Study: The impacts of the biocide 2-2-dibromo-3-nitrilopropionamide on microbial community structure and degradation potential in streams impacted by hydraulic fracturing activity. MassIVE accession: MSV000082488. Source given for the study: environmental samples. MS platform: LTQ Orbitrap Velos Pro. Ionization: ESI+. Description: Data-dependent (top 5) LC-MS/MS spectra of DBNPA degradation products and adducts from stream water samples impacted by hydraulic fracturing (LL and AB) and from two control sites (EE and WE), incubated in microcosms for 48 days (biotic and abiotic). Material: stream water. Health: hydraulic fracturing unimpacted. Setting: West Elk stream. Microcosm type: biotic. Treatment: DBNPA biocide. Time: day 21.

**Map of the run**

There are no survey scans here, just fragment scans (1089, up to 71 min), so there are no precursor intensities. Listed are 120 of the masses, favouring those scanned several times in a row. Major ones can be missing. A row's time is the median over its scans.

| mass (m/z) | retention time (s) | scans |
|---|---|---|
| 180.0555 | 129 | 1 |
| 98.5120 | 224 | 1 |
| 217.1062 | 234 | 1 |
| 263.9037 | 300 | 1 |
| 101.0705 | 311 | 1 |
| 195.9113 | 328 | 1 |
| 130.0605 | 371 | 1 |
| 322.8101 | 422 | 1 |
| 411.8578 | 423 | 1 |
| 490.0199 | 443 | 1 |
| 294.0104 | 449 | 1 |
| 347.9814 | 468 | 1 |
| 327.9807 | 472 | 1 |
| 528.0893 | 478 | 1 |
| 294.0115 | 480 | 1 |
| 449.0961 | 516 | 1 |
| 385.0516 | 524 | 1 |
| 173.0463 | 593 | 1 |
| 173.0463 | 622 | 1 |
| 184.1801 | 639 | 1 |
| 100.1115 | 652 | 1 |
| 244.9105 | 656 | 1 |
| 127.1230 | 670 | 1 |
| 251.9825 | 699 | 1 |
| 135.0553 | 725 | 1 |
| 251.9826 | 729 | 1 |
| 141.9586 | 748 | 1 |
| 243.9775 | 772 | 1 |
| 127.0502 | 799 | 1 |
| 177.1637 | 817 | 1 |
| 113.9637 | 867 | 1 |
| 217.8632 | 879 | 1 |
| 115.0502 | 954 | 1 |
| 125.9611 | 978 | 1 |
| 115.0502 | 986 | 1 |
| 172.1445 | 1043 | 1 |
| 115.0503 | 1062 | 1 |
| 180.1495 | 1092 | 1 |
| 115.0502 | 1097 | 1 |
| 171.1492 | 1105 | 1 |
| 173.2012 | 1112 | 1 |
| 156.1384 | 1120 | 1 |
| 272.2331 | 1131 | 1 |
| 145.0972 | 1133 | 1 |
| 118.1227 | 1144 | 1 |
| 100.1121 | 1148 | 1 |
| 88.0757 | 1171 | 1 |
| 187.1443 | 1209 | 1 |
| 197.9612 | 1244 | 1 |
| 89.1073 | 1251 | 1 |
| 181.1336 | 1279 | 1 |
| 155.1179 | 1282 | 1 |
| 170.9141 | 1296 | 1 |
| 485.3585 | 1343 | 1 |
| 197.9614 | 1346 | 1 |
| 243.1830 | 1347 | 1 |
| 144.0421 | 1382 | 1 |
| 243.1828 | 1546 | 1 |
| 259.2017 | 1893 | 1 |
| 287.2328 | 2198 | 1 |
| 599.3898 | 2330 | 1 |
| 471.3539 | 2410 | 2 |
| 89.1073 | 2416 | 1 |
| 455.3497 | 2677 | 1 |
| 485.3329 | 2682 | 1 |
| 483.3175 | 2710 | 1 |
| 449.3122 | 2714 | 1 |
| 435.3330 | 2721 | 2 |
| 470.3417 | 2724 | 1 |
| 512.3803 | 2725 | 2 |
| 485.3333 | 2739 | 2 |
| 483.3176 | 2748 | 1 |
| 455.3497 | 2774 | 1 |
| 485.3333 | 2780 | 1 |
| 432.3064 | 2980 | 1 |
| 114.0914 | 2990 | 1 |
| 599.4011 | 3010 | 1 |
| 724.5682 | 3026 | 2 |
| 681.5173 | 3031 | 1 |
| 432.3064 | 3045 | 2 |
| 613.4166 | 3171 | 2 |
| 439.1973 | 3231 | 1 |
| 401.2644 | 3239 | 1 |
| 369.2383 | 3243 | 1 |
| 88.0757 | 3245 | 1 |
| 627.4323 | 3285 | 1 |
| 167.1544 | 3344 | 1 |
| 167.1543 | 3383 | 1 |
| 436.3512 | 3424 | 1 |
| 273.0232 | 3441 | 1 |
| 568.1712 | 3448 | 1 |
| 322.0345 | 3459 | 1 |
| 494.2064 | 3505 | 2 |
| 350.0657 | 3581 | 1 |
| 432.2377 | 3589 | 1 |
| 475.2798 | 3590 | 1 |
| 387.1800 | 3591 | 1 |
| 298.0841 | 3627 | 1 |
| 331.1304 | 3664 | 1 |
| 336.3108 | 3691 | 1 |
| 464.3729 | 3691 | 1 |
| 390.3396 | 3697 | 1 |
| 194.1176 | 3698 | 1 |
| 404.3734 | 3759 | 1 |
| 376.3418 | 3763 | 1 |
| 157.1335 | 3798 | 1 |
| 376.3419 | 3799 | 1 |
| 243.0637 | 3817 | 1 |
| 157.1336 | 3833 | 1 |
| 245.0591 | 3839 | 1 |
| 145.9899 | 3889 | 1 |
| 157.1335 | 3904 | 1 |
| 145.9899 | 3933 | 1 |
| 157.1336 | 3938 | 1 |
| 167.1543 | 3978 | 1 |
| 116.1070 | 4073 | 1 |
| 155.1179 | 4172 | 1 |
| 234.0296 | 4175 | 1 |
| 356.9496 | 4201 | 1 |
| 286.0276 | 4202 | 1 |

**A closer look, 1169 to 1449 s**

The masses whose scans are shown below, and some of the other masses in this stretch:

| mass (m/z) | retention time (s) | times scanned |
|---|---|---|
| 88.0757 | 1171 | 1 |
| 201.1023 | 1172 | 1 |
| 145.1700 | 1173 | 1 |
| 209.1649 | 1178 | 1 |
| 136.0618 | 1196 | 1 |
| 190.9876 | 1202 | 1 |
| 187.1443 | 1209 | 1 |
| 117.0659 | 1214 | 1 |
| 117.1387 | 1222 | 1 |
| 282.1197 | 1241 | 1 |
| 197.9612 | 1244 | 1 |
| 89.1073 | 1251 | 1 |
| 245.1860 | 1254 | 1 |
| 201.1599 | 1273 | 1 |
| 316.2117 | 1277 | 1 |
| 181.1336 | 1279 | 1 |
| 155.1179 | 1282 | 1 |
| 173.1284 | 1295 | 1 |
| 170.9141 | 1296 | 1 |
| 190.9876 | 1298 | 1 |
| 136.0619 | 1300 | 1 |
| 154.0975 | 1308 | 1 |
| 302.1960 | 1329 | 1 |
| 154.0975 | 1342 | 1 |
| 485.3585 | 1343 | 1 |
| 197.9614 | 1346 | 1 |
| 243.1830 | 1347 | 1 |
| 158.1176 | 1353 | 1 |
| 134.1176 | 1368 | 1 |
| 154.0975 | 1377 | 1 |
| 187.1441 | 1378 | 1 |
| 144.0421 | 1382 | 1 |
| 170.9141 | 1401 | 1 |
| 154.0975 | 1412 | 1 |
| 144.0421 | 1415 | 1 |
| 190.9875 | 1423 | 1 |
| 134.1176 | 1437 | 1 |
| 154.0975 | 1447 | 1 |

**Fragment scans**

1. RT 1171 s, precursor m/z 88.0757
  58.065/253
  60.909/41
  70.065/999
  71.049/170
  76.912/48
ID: Likely formula C4H9NO ([M+H]+, ion C4H10NO+).
Possible structures for C4H9NO [M+H]+ (probability): 9% 1-ethylaziridin-2-ol, CCN1CC1O; 6% 3-aminobut-3-en-2-ol, C=C(N)C(C)O; 5% 2-(methylamino)prop-2-en-1-ol, C=C(CO)NC; 80% not listed
Annotated peaks: 58.065: C3H8N+; 70.065: C4H8N+; 71.049: C4H7O+

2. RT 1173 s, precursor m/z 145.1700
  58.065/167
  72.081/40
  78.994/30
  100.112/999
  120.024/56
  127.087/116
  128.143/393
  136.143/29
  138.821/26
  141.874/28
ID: Likely formula C8H20N2 ([M+H]+, ion C8H21N2+).
Annotated peaks: 58.065: C3H8N+; 100.112: C6H14N+; 128.143: C8H18N+

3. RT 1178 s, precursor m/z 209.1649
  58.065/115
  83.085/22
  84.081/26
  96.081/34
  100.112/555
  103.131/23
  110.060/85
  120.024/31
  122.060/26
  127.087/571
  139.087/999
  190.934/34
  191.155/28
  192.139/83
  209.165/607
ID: Likely formula C12H20N2O ([M+H]+, ion C12H21N2O+).
Annotated peaks: 58.065: C3H8N+; 100.112: C6H14N+; 110.060: C6H8NO+; 127.087: C6H11N2O+; 139.087: C7H11N2O+; 192.139: C12H18NO+; 209.165: precursor

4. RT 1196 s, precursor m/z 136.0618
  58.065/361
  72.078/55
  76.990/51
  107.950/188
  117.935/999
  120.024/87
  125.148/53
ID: Tentative composition C5H6N5+. Some main peaks are unassigned, so the spectrum may be mixed.

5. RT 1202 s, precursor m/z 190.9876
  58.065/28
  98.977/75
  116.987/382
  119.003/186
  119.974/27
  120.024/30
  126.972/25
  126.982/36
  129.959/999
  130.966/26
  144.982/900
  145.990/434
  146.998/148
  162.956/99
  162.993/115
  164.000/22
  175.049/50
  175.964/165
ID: Likely iron adduct ion: FeC4H9NO4+.

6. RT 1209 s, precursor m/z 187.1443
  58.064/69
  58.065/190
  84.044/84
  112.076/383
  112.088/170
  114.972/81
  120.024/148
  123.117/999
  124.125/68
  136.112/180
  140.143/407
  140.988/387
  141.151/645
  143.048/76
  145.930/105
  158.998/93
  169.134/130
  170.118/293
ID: Likely formula C9H18N2O2 ([M+H]+, ion C9H19N2O2+).

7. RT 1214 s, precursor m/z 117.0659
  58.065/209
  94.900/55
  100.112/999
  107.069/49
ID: Likely formula C4H8N2O2 ([M+H]+, ion C4H9N2O2+). Some main peaks are unassigned, so the spectrum may be mixed.

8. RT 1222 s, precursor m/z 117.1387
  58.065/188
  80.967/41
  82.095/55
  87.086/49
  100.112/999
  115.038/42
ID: Likely formula C6H16N2 ([M+H]+, ion C6H17N2+). Likely class: Organonitrogen compounds.
Possible structures for C6H16N2 [M+H]+ (probability): 15% 1,6-Hexanediamine, NCCCCCCN; 5% 2,3-dimethylbutane-1,1-diamine, CC(C)C(C)C(N)N; 3% 2-propan-2-ylpropane-1,3-diamine, CC(C)C(CN)CN; 77% not listed
Annotated peaks: 58.065: C3H8N+; 100.112: C6H14N+

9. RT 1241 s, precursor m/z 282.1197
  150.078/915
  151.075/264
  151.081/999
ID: Composition C11H16N5O4+; not identified further. Likely class: Purine nucleosides.
Annotated peaks: 150.078: C6H8N5+

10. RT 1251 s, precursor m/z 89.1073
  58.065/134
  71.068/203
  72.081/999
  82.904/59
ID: Likely formula C4H12N2 ([M+H]+, ion C4H13N2+).
Possible structures for C4H12N2 [M+H]+ (probability): 13% Putrescine, NCCCCN; 8% 3-aminopropyl(methanidyl)azanium, [CH2-][NH2+]CCCN; 6% 1,1-Dimethylethylenediamine, CN(C)CCN; 3% N-Methylpropandiamin, CCC(N)NC; 70% not listed
Annotated peaks: 58.065: C3H8N+; 72.081: C4H10N+

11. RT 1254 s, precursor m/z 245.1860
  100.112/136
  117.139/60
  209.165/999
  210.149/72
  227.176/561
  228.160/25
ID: Likely formula C12H24N2O3 ([M+H]+, ion C12H25N2O3+).
Possible structures for C12H24N2O3 [M+H]+ (probability): 14% 6-(6-aminohexylamino)-6-oxohexanoic acid, NCCCCCCNC(=O)CCCCC(=O)O (in silico); 86% not listed
Annotated peaks: 100.112: C6H14N+; 117.139: C6H17N2+; 209.165: C12H21N2O+; 210.149: C12H20NO2+; 227.176: C12H23N2O2+

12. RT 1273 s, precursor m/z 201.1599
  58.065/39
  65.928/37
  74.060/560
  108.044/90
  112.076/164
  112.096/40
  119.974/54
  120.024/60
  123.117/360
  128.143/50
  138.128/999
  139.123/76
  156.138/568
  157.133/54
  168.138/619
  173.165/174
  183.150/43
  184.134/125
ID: Likely formula C10H20N2O2 ([M+H]+, ion C10H21N2O2+).
Possible structures for C10H20N2O2 [M+H]+ (probability): 22% N-(1-hydroxy-2,2,6,6-tetramethylpiperidin-4-yl)formamide, CC1(C)CC(NC=O)CC(C)(C)N1O; 5% 1-hydroxy-2,2,3,6,6-pentamethyl-4-nitrosopiperidine, CC1C(N=O)CC(C)(C)N(O)C1(C)C; 73% not listed
Annotated peaks: 74.060: C3H8NO+; 108.044: C6H6NO+; 112.076: C6H10NO+; 123.117: C9H15+; 128.143: C8H18N+; 138.128: C9H16N+; 139.123: C8H15N2+; 156.138: C9H18NO+; 157.133: C8H17N2O+; 173.165: C9H21N2O+; 183.150: C10H19N2O+; 184.134: C10H18NO2+

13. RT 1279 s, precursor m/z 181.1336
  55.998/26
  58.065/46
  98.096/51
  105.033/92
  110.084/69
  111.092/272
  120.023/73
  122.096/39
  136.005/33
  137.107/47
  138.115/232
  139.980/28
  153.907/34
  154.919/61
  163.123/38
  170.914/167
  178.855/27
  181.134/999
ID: Likely formula C10H16N2O ([M+H]+, ion C10H17N2O+).
Annotated peaks: 58.065: C3H8N+; 98.096: C6H12N+; 111.092: C6H11N2+; 122.096: C8H12N+; 137.107: C8H13N2+; 163.123: C10H15N2+; 181.134: precursor

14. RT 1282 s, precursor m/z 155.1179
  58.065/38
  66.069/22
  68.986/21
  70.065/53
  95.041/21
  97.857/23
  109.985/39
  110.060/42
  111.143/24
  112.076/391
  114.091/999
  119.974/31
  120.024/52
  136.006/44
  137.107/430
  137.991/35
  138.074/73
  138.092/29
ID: Composition C8H15N2O+; not identified further.
Annotated peaks: 70.065: C4H8N+; 110.060: C6H8NO+; 112.076: C6H10NO+; 114.091: C6H12NO+; 137.107: C8H13N2+

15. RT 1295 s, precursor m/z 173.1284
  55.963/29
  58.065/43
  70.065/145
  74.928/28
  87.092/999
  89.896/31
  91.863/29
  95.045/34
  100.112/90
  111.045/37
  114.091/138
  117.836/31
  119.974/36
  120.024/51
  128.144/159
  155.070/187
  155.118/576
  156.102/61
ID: Likely formula C8H16N2O2 ([M+H]+, ion C8H17N2O2+).
Annotated peaks: 58.065: C3H8N+; 70.065: C4H8N+; 87.092: C4H11N2+; 100.112: C6H14N+; 114.091: C6H12NO+; 155.118: C8H15N2O+; 156.102: C8H14NO2+

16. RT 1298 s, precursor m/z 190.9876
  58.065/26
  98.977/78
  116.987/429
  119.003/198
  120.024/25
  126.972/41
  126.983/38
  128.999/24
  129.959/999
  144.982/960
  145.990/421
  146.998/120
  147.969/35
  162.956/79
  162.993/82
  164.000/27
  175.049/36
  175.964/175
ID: Likely iron adduct ion: FeC4H9NO4+.

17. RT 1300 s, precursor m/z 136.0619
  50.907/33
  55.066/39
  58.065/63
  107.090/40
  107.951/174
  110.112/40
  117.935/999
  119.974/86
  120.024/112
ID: Tentative composition C5H6N5+. Some main peaks are unassigned, so the spectrum may be mixed.

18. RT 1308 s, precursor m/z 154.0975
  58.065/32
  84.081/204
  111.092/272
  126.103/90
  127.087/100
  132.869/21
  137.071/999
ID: Composition C7H12N3O+; not identified further.
Annotated peaks: 84.081: C5H10N+; 111.092: C6H11N2+; 126.103: C6H12N3+; 127.087: C6H11N2O+; 137.071: C7H9N2O+

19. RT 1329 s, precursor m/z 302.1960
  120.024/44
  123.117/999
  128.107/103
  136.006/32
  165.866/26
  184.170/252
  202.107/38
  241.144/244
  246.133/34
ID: Likely formula C15H27NO5 ([M+H]+, ion C15H28NO5+).
Possible structures for C15H27NO5 [M+H]+ (probability): 15% CC1(C)CC(OC(=O)CCC(=O)O)CC(C)(C)N1CCO; 8% CC1(C)CC(O)CC(C)(C)N1CCOC(=O)CCC(=O)O; 4% CCON1C(C)(C)CC(OC(=O)CCC(=O)O)CC1(C)C; 4% CC(O)N1C(C)(C)CC(OC(=O)CCC(=O)O)CC1(C)C; 69% not listed
Annotated peaks: 123.117: C9H15+; 128.107: C7H14NO+; 184.170: C11H22NO+; 241.144: C13H21O4+

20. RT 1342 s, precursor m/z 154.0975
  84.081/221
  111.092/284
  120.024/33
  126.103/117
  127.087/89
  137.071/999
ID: Composition C7H12N3O+; not identified further.
Annotated peaks: 84.081: C5H10N+; 111.092: C6H11N2+; 126.103: C6H12N3+; 127.087: C6H11N2O+; 137.071: C7H9N2O+

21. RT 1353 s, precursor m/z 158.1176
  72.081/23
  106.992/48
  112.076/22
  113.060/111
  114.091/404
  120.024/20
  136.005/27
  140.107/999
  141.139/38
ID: Likely formula C8H15NO2 ([M+H]+, ion C8H16NO2+).
Annotated peaks: 113.060: C6H9O2+; 114.091: C6H12NO+; 140.107: C8H14NO+

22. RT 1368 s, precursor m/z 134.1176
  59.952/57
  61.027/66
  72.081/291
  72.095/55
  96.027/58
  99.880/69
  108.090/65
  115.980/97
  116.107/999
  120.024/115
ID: Composition C6H16NO2+; not identified further. Another ion of the same compound would help confirm this.
Annotated peaks: 72.081: C4H10N+; 116.107: C6H14NO+

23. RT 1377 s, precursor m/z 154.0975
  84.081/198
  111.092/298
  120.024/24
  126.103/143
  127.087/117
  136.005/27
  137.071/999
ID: Composition C7H12N3O+; not identified further.
Annotated peaks: 84.081: C5H10N+; 111.092: C6H11N2+; 126.103: C6H12N3+; 127.087: C6H11N2O+; 137.071: C7H9N2O+

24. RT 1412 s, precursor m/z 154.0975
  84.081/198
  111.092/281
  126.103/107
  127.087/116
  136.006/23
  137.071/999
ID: Composition C7H12N3O+; not identified further.
Annotated peaks: 84.081: C5H10N+; 111.092: C6H11N2+; 126.103: C6H12N3+; 127.087: C6H11N2O+; 137.071: C7H9N2O+

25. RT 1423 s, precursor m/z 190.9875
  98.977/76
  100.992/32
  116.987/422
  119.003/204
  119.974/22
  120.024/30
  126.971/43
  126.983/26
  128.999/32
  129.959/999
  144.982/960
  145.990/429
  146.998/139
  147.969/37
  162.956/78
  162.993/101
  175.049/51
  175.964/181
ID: Likely iron adduct ion: FeC4H9NO4+.

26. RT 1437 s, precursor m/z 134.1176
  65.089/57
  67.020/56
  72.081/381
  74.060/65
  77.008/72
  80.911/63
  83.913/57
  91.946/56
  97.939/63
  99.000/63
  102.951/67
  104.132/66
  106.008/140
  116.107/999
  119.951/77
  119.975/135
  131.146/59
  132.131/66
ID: Tentative composition C6H16NO2+. Another ion of the same compound would help confirm this.
Annotated peaks: 72.081: C4H10N+; 74.060: C3H8NO+; 116.107: C6H14NO+

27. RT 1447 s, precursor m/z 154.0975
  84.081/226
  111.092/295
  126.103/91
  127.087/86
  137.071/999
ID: Composition C7H12N3O+; not identified further.
Annotated peaks: 84.081: C5H10N+; 111.092: C6H11N2+; 126.103: C6H12N3+; 127.087: C6H11N2O+; 137.071: C7H9N2O+

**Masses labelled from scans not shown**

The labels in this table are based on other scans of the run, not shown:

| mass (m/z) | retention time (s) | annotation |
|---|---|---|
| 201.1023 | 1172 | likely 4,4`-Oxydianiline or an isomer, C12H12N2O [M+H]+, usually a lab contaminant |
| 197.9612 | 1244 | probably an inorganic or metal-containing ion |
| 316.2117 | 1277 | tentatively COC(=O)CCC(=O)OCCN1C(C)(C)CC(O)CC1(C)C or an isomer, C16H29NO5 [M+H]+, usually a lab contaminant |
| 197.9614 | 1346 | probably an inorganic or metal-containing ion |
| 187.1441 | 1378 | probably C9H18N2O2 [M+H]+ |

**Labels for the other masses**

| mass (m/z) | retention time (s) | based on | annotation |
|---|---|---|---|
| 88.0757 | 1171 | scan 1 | probably C4H9NO [M+H]+ |
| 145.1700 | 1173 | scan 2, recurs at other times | probably C8H20N2 [M+H]+ (perhaps background, or a peak's tail) |
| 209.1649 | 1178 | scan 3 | probably C12H20N2O [M+H]+ |
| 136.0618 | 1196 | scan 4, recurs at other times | tentatively C5H6N5+ (the spectrum may be mixed) (perhaps background, or a peak's tail) |
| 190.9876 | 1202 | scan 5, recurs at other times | probably an iron adduct ion (perhaps background, or a peak's tail) |
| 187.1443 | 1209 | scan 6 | probably C9H18N2O2 [M+H]+ |
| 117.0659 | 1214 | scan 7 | probably C4H8N2O2 [M+H]+ (the spectrum may be mixed) |
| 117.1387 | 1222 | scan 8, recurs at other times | probably C6H16N2 [M+H]+ (perhaps background, or a peak's tail) |
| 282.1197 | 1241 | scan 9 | C11H16N5O4+ |
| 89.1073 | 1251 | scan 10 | probably C4H12N2 [M+H]+ |
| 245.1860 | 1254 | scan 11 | probably C12H24N2O3 [M+H]+ |
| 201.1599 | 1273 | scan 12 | probably C10H20N2O2 [M+H]+ |
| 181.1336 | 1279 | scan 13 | probably C10H16N2O [M+H]+ |
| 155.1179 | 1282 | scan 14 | C8H15N2O+ |
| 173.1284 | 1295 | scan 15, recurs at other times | probably C8H16N2O2 [M+H]+ (perhaps background, or a peak's tail) |
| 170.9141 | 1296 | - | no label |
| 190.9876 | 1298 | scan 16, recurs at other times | probably an iron adduct ion (perhaps background, or a peak's tail) |
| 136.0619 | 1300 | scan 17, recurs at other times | tentatively C5H6N5+ (the spectrum may be mixed) (perhaps background, or a peak's tail) |
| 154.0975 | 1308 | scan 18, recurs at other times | C7H12N3O+ (perhaps background, or a peak's tail) |
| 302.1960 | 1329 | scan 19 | probably C15H27NO5 [M+H]+ |
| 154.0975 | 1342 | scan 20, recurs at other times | C7H12N3O+ (perhaps background, or a peak's tail) |
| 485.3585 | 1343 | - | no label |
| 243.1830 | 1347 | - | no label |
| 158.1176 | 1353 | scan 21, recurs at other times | probably C8H15NO2 [M+H]+ (perhaps background, or a peak's tail) |
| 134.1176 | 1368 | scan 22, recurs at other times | probably C6H16NO2+ (perhaps background, or a peak's tail) |
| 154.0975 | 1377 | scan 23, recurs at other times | C7H12N3O+ (perhaps background, or a peak's tail) |
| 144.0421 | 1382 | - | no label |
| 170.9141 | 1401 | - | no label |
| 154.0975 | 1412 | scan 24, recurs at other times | C7H12N3O+ (perhaps background, or a peak's tail) |
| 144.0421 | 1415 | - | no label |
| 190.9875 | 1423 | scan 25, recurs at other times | probably an iron adduct ion (perhaps background, or a peak's tail) |
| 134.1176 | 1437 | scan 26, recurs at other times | tentatively C6H16NO2+ (perhaps background, or a peak's tail) |
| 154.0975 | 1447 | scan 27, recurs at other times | C7H12N3O+ (perhaps background, or a peak's tail) |